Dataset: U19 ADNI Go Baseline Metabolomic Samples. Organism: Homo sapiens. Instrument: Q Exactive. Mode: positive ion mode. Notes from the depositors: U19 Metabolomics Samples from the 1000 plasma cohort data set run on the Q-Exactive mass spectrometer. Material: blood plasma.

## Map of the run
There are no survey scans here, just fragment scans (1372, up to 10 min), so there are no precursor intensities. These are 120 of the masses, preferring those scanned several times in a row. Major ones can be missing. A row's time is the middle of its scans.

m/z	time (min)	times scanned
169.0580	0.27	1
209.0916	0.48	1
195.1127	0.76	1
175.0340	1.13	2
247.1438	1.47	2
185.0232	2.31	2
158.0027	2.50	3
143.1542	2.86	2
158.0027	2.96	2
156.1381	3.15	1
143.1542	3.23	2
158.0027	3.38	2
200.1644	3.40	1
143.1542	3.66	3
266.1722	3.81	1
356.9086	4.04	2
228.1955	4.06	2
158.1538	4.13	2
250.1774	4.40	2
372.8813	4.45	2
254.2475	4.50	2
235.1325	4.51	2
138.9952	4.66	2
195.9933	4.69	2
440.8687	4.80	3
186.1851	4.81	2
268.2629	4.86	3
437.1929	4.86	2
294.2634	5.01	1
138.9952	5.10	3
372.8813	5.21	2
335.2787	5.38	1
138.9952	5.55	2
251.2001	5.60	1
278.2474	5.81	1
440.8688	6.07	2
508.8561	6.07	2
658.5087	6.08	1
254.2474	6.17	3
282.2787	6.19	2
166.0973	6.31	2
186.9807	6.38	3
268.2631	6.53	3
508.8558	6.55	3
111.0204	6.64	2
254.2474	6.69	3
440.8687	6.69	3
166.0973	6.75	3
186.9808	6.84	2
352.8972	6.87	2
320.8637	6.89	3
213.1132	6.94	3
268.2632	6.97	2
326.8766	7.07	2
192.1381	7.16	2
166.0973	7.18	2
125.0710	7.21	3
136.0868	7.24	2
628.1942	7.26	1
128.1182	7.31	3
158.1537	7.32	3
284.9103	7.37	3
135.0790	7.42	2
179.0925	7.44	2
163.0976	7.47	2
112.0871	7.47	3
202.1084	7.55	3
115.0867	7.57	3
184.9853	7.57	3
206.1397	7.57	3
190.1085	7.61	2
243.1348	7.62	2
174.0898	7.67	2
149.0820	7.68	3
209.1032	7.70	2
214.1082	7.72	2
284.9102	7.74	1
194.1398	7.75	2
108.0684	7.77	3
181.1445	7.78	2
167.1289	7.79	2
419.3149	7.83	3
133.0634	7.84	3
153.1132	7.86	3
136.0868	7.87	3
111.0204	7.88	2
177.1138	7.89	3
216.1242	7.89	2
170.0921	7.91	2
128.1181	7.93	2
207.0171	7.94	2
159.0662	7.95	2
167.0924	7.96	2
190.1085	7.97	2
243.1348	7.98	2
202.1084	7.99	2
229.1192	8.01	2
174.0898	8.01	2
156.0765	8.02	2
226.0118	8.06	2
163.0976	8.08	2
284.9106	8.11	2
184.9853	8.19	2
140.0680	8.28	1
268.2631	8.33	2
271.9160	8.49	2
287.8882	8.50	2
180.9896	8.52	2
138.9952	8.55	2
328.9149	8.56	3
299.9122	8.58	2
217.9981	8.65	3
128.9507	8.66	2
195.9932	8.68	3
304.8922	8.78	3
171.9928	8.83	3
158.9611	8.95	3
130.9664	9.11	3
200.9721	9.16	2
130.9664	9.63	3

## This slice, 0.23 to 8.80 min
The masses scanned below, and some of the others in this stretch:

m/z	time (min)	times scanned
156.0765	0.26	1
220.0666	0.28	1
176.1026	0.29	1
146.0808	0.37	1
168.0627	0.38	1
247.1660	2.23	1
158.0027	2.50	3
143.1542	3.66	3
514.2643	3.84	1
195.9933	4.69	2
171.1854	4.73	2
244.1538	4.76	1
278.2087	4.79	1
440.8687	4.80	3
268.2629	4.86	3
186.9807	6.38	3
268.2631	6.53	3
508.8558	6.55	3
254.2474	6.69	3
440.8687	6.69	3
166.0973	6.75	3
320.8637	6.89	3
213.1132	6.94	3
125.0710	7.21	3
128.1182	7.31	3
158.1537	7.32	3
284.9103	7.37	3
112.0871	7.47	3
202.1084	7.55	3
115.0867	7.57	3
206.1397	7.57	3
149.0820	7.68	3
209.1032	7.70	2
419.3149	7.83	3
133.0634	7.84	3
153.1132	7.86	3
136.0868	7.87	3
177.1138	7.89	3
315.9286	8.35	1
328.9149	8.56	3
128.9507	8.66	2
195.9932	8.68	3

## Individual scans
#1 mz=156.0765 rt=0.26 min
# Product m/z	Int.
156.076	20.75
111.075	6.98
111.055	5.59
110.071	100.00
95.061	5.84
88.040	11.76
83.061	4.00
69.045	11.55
Likely histidine, NC(Cc1c[nH]cn1)C(=O)O (C6H9N3O2, [M+H]+). (p = 0.79). Class: Carboxylic acids and derivatives.
Candidates for C6H9N3O2 [M+H]+, with the chance of each:
- histidine, NC(Cc1c[nH]cn1)C(=O)O, p=79%
- not listed, p=21%
Fragment ions:
- 156.076 C6H10N3O2+ precursor
- 111.055 C5H7N2O+ loss of CH3NO
- 110.071 C5H8N3+ histidine immonium
- 95.061 C5H7N2+ loss of CH3NO2
- 88.040 C3H6NO2+ loss of C3H4N2
- 69.045 C3H5N2+ loss of C3H5NO2

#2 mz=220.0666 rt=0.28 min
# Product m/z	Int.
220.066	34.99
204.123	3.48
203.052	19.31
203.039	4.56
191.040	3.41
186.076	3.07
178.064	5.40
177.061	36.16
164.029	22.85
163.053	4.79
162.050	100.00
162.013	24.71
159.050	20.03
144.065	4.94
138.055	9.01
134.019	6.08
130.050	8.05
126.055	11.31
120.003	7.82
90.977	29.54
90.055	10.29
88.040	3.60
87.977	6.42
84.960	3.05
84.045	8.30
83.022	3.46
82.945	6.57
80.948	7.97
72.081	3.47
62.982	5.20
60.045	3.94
Precursor loses HNCO to 177.061.

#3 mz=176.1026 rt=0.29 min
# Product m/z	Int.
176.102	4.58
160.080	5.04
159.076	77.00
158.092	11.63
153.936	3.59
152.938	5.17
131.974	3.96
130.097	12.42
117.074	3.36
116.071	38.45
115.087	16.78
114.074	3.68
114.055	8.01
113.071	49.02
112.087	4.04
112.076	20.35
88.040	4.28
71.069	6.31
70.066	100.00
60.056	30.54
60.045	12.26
[M+H]+ of C6H13N3O3: Citrulline, NC(=O)NCCCC(N)C(=O)O. (p = 0.92). Class: Carboxylic acids and derivatives.
Candidates for C6H13N3O3 [M+H]+, with the chance of each:
- Citrulline, NC(=O)NCCCC(N)C(=O)O, p=92%
- not listed, p=8%
Fragment ions:
- 176.102 C6H14N3O3+ precursor
- 159.076 C6H11N2O3+ loss of NH3
- 158.092 C6H12N3O2+ loss of H2O
- 130.097 C5H12N3O+ loss of CH2O2
- 116.071 C5H10NO2+ (*CCCC(N)C(=O)O)
- 115.087 C5H11N2O+ loss of CH3NO2
- 114.055 C5H8NO2+ loss of CH6N2O
- 113.071 C5H9N2O+ loss of CH5NO2
- 112.087 C5H10N3+ loss of CH2O2 + H2O
- 88.040 C3H6NO2+ loss of C3H8N2O
- 70.066 C4H8N+ loss of C2H6N2O3
- 60.045 C2H6NO+ loss of C4H8N2O2

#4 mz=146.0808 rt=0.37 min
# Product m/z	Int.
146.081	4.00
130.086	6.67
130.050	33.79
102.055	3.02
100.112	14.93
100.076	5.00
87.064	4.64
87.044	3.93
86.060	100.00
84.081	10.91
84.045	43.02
Likely 4-acetamidobutanoate, CC(=O)NCCCC(=O)O (C6H11NO3, [M+H]+). (p = 0.83). Class: Carboxylic acids and derivatives.
Candidates for C6H11NO3 [M+H]+, with the chance of each:
- 4-acetamidobutanoate, CC(=O)NCCCC(=O)O, p=83%
- not listed, p=17%
Fragment ions:
- 146.081 C6H12NO3+ precursor
- 130.050 C5H8NO3+ loss of CH4
- 100.076 C5H10NO+ loss of CH2O2
- 86.060 C4H8NO+ (*CCNC(C)=O)
- 84.081 C5H10N+ loss of CH2O3
- 84.045 C4H6NO+ loss of C2H6O2

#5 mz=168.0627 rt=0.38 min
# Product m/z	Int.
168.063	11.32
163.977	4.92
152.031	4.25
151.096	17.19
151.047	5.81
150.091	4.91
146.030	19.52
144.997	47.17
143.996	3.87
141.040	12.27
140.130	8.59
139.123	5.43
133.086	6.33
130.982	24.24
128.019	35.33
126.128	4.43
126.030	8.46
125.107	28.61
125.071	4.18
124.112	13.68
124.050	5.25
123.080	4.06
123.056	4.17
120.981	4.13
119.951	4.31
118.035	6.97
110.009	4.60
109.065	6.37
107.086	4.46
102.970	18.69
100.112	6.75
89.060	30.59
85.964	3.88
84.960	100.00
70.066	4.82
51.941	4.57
Appears at about the same time as scan 4, and the two masses fit one molecule, C6H11NO3, as [M+H]+ there and [M+Na]+ here. That would make the ion C6H11NNaO3+.

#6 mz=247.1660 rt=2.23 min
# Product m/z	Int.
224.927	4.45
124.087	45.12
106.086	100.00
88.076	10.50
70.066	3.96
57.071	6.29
The ion is C12H19N6+. This scan alone may not settle the call. Some main peaks are unassigned, so the spectrum may be mixed.

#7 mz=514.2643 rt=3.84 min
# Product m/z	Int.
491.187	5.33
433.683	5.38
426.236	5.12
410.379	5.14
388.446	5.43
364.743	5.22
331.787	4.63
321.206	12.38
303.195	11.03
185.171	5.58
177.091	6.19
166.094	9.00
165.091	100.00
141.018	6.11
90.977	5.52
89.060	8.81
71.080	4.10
Small ions: 141.018 C6H5O4+. Tentative formulas, best first: C25H40NO10+ 0.38.

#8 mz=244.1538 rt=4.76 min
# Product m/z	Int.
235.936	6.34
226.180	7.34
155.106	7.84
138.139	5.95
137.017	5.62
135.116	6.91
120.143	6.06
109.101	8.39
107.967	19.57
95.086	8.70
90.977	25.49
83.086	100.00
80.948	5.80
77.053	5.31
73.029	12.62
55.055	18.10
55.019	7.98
Tentatively 1,6-Bis(acryloyloxy)hexane, C=CC(=O)OCCCCCCOC(=O)C=C (C12H18O4, [M+NH4]+). (p = 0.58).
Candidates for C12H18O4 [M+NH4]+, with the chance of each:
- 1,6-Bis(acryloyloxy)hexane, C=CC(=O)OCCCCCCOC(=O)C=C, p=58%
- (3-methyl-5-prop-2-enoyloxypentyl) prop-2-enoate, C=CC(=O)OCCC(C)CCOC(=O)C=C, p=7%
- 2-prop-2-enoyloxyhexyl prop-2-enoate, C=CC(=O)OCC(CCCC)OC(=O)C=C, p=4%
- 5-prop-2-enoyloxyhexyl prop-2-enoate, C=CC(=O)OCCCCC(C)OC(=O)C=C, p=3%
- not listed, p=28%
Fragment ions:
- 155.106 C9H15O2+ loss of C3H7NO2
- 135.116 C10H15+ loss of C2H7NO4
- 109.101 C8H13+ loss of C4H9NO4
- 95.086 C7H11+ loss of C5H11NO4
- 83.086 C6H11+ loss of C6H11NO4
- 73.029 C3H5O2+ loss of C9H17NO2
- 55.055 C4H7+ loss of C8H15NO4
- 55.019 C3H3O+ loss of C9H19NO3

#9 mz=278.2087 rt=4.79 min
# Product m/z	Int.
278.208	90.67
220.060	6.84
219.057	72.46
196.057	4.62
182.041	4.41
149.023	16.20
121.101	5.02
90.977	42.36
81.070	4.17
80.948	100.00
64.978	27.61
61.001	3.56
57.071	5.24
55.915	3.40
The ion is C15H29NNaO2+. Another ion of the same compound would help confirm this. Some main peaks are unassigned, so the spectrum may be mixed.

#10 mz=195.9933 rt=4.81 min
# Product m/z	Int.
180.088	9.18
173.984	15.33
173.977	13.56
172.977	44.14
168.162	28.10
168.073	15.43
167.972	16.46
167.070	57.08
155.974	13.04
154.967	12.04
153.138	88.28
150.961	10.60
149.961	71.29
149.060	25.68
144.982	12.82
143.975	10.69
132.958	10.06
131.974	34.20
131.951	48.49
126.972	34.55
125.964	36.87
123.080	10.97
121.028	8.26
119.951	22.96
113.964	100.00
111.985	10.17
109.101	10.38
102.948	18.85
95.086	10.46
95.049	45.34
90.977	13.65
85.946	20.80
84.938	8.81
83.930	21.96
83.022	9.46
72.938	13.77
Reads as inorganic or metal-containing ion. (p = 0.80)

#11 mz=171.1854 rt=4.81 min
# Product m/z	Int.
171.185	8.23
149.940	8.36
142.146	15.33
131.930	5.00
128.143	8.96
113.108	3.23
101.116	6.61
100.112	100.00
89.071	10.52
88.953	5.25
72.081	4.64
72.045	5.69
Ion C10H23N2+, likely [M+H]+ of C10H22N2; structure open. (p = 0.89).
Candidates for C10H22N2 [M+H]+, with the chance of each:
- N,N,N',N'-tetraethylethene-1,2-diamine, CCN(C=CN(CC)CC)CC, p=17%
- not listed, p=83%
Fragment ions:
- 171.185 C10H23N2+ precursor
- 128.143 C8H18N+ loss of C2H5N
- 100.112 C6H14N+ loss of C4H9N
- 72.081 C4H10N+ loss of C6H13N

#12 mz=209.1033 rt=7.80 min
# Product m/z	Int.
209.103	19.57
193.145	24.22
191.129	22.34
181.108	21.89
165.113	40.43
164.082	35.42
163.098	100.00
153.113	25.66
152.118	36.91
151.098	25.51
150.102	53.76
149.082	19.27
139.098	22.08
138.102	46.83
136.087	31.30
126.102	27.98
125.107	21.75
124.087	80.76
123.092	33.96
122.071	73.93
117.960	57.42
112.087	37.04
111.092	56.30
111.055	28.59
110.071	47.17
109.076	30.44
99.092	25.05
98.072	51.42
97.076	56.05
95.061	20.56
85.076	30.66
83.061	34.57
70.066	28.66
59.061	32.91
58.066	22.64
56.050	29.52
Ion formula probably C9H13N4O2+. (p = 0.88).
Fragment ions:
- 209.103 C9H13N4O2+ precursor
- 181.108 C8H13N4O+ loss of CO
- 165.113 C8H13N4+ loss of CO2
- 164.082 C8H10N3O+ loss of CH3NO
- 163.098 C8H11N4+ loss of CH2O2
- 153.113 C7H13N4+ loss of C2O2
- 151.098 C7H11N4+ loss of C2H2O2
- 150.102 C8H12N3+ loss of CHNO2
- 149.082 C7H9N4+ loss of C2H4O2
- 139.098 C6H11N4+ loss of C3H2O2
- 138.102 C7H12N3+ loss of C2HNO2
- 136.087 C7H10N3+ loss of C2H3NO2
- 126.102 C6H12N3+ loss of C3HNO2
- 125.107 C7H13N2+ loss of C2N2O2
- 124.087 C6H10N3+ loss of C3H3NO2
- 123.092 C7H11N2+ loss of C2H2N2O2
- 122.071 C6H8N3+ loss of C3H5NO2
- 112.087 C5H10N3+ loss of C4H3NO2
- 111.092 C6H11N2+ loss of C3H2N2O2
- 111.055 C5H7N2O+ loss of C4H6N2O
- 110.071 C5H8N3+ loss of C4H5NO2
- 109.076 C6H9N2+ loss of C3H4N2O2
- 99.092 C5H11N2+ loss of C4H2N2O2
- 98.072 C4H8N3+ loss of C5H5NO2
- 97.076 C5H9N2+ loss of C4H4N2O2
- 95.061 C5H7N2+ loss of C4H6N2O2
- 85.076 C4H9N2+ loss of C5H4N2O2
- 83.061 C4H7N2+ loss of C5H6N2O2
- 70.066 C4H8N+ loss of C5H5N3O2
- 59.061 C2H7N2+ loss of C7H6N2O2
- 58.066 C3H8N+ loss of C6H5N3O2
- 56.050 C3H6N+ loss of C6H7N3O2

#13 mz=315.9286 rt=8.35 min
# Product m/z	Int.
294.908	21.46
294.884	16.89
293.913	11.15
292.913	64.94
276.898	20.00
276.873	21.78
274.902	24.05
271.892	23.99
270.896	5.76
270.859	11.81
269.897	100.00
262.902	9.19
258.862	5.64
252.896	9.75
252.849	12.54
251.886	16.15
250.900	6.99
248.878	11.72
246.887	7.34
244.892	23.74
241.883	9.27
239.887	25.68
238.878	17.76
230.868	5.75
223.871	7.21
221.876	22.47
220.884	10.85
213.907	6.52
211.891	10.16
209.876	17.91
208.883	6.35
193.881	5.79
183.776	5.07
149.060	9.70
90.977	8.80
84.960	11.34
Reads as inorganic or metal-containing ion. (p = 0.80)

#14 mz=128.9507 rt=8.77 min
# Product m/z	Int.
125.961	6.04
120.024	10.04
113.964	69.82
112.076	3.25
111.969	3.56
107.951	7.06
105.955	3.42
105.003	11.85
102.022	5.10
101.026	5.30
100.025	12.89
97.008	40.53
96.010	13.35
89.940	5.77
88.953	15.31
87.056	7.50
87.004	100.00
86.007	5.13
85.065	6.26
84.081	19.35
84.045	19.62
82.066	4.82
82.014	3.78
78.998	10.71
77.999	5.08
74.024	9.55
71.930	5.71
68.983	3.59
Unassigned.

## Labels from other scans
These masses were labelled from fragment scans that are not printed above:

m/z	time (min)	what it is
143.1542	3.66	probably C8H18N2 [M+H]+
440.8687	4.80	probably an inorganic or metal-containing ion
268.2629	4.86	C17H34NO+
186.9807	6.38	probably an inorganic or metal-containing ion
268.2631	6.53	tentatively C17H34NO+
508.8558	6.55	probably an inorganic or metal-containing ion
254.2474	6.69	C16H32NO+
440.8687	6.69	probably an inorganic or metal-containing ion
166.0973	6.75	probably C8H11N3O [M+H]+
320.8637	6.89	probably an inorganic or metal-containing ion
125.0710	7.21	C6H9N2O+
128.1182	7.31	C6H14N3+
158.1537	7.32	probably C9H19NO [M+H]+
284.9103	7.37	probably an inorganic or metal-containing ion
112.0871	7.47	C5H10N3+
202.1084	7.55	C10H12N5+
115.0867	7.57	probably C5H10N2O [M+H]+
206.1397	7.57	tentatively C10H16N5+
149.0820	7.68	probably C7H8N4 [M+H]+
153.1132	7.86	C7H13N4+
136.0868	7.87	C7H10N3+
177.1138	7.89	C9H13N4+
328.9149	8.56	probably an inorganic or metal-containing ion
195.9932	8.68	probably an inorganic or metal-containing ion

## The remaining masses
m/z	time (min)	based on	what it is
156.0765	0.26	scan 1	likely histidine, C6H9N3O2 [M+H]+
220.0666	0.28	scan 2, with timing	probably [M+2Na-H]+ of the molecule that gives 176.1026 (Citrulline)
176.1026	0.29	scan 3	Citrulline, C6H13N3O3 [M+H]+
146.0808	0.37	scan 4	likely 4-acetamidobutanoate, C6H11NO3 [M+H]+
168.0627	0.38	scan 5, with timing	probably [M+Na]+ of the molecule that gives 146.0808 (likely 4-acetamidobutanoate)
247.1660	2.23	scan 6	probably C12H19N6+ (the spectrum may be mixed)
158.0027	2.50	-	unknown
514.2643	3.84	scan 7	unknown
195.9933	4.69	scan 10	probably an inorganic or metal-containing ion
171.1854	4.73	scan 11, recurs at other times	probably C10H22N2 [M+H]+ (perhaps background, or a peak's tail)
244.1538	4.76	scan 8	tentatively 1,6-Bis(acryloyloxy)hexane, C12H18O4 [M+NH4]+, usually a lab contaminant
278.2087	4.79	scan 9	probably C15H29NNaO2+ (the spectrum may be mixed)
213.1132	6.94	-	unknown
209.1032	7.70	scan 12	tentatively C9H13N4O2+
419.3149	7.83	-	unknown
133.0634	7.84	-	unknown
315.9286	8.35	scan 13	probably an inorganic or metal-containing ion
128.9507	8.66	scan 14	unknown

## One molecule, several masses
- At 0.29 min, 2 masses probably come from one molecule, Citrulline (C6H13N3O3): 176.1026 [M+H]+ and 220.0666 [M+2Na-H]+.
- At 0.37 min, 2 masses probably come from one molecule, likely 4-acetamidobutanoate (C6H11NO3): 146.0808 [M+H]+ and 168.0627 [M+Na]+.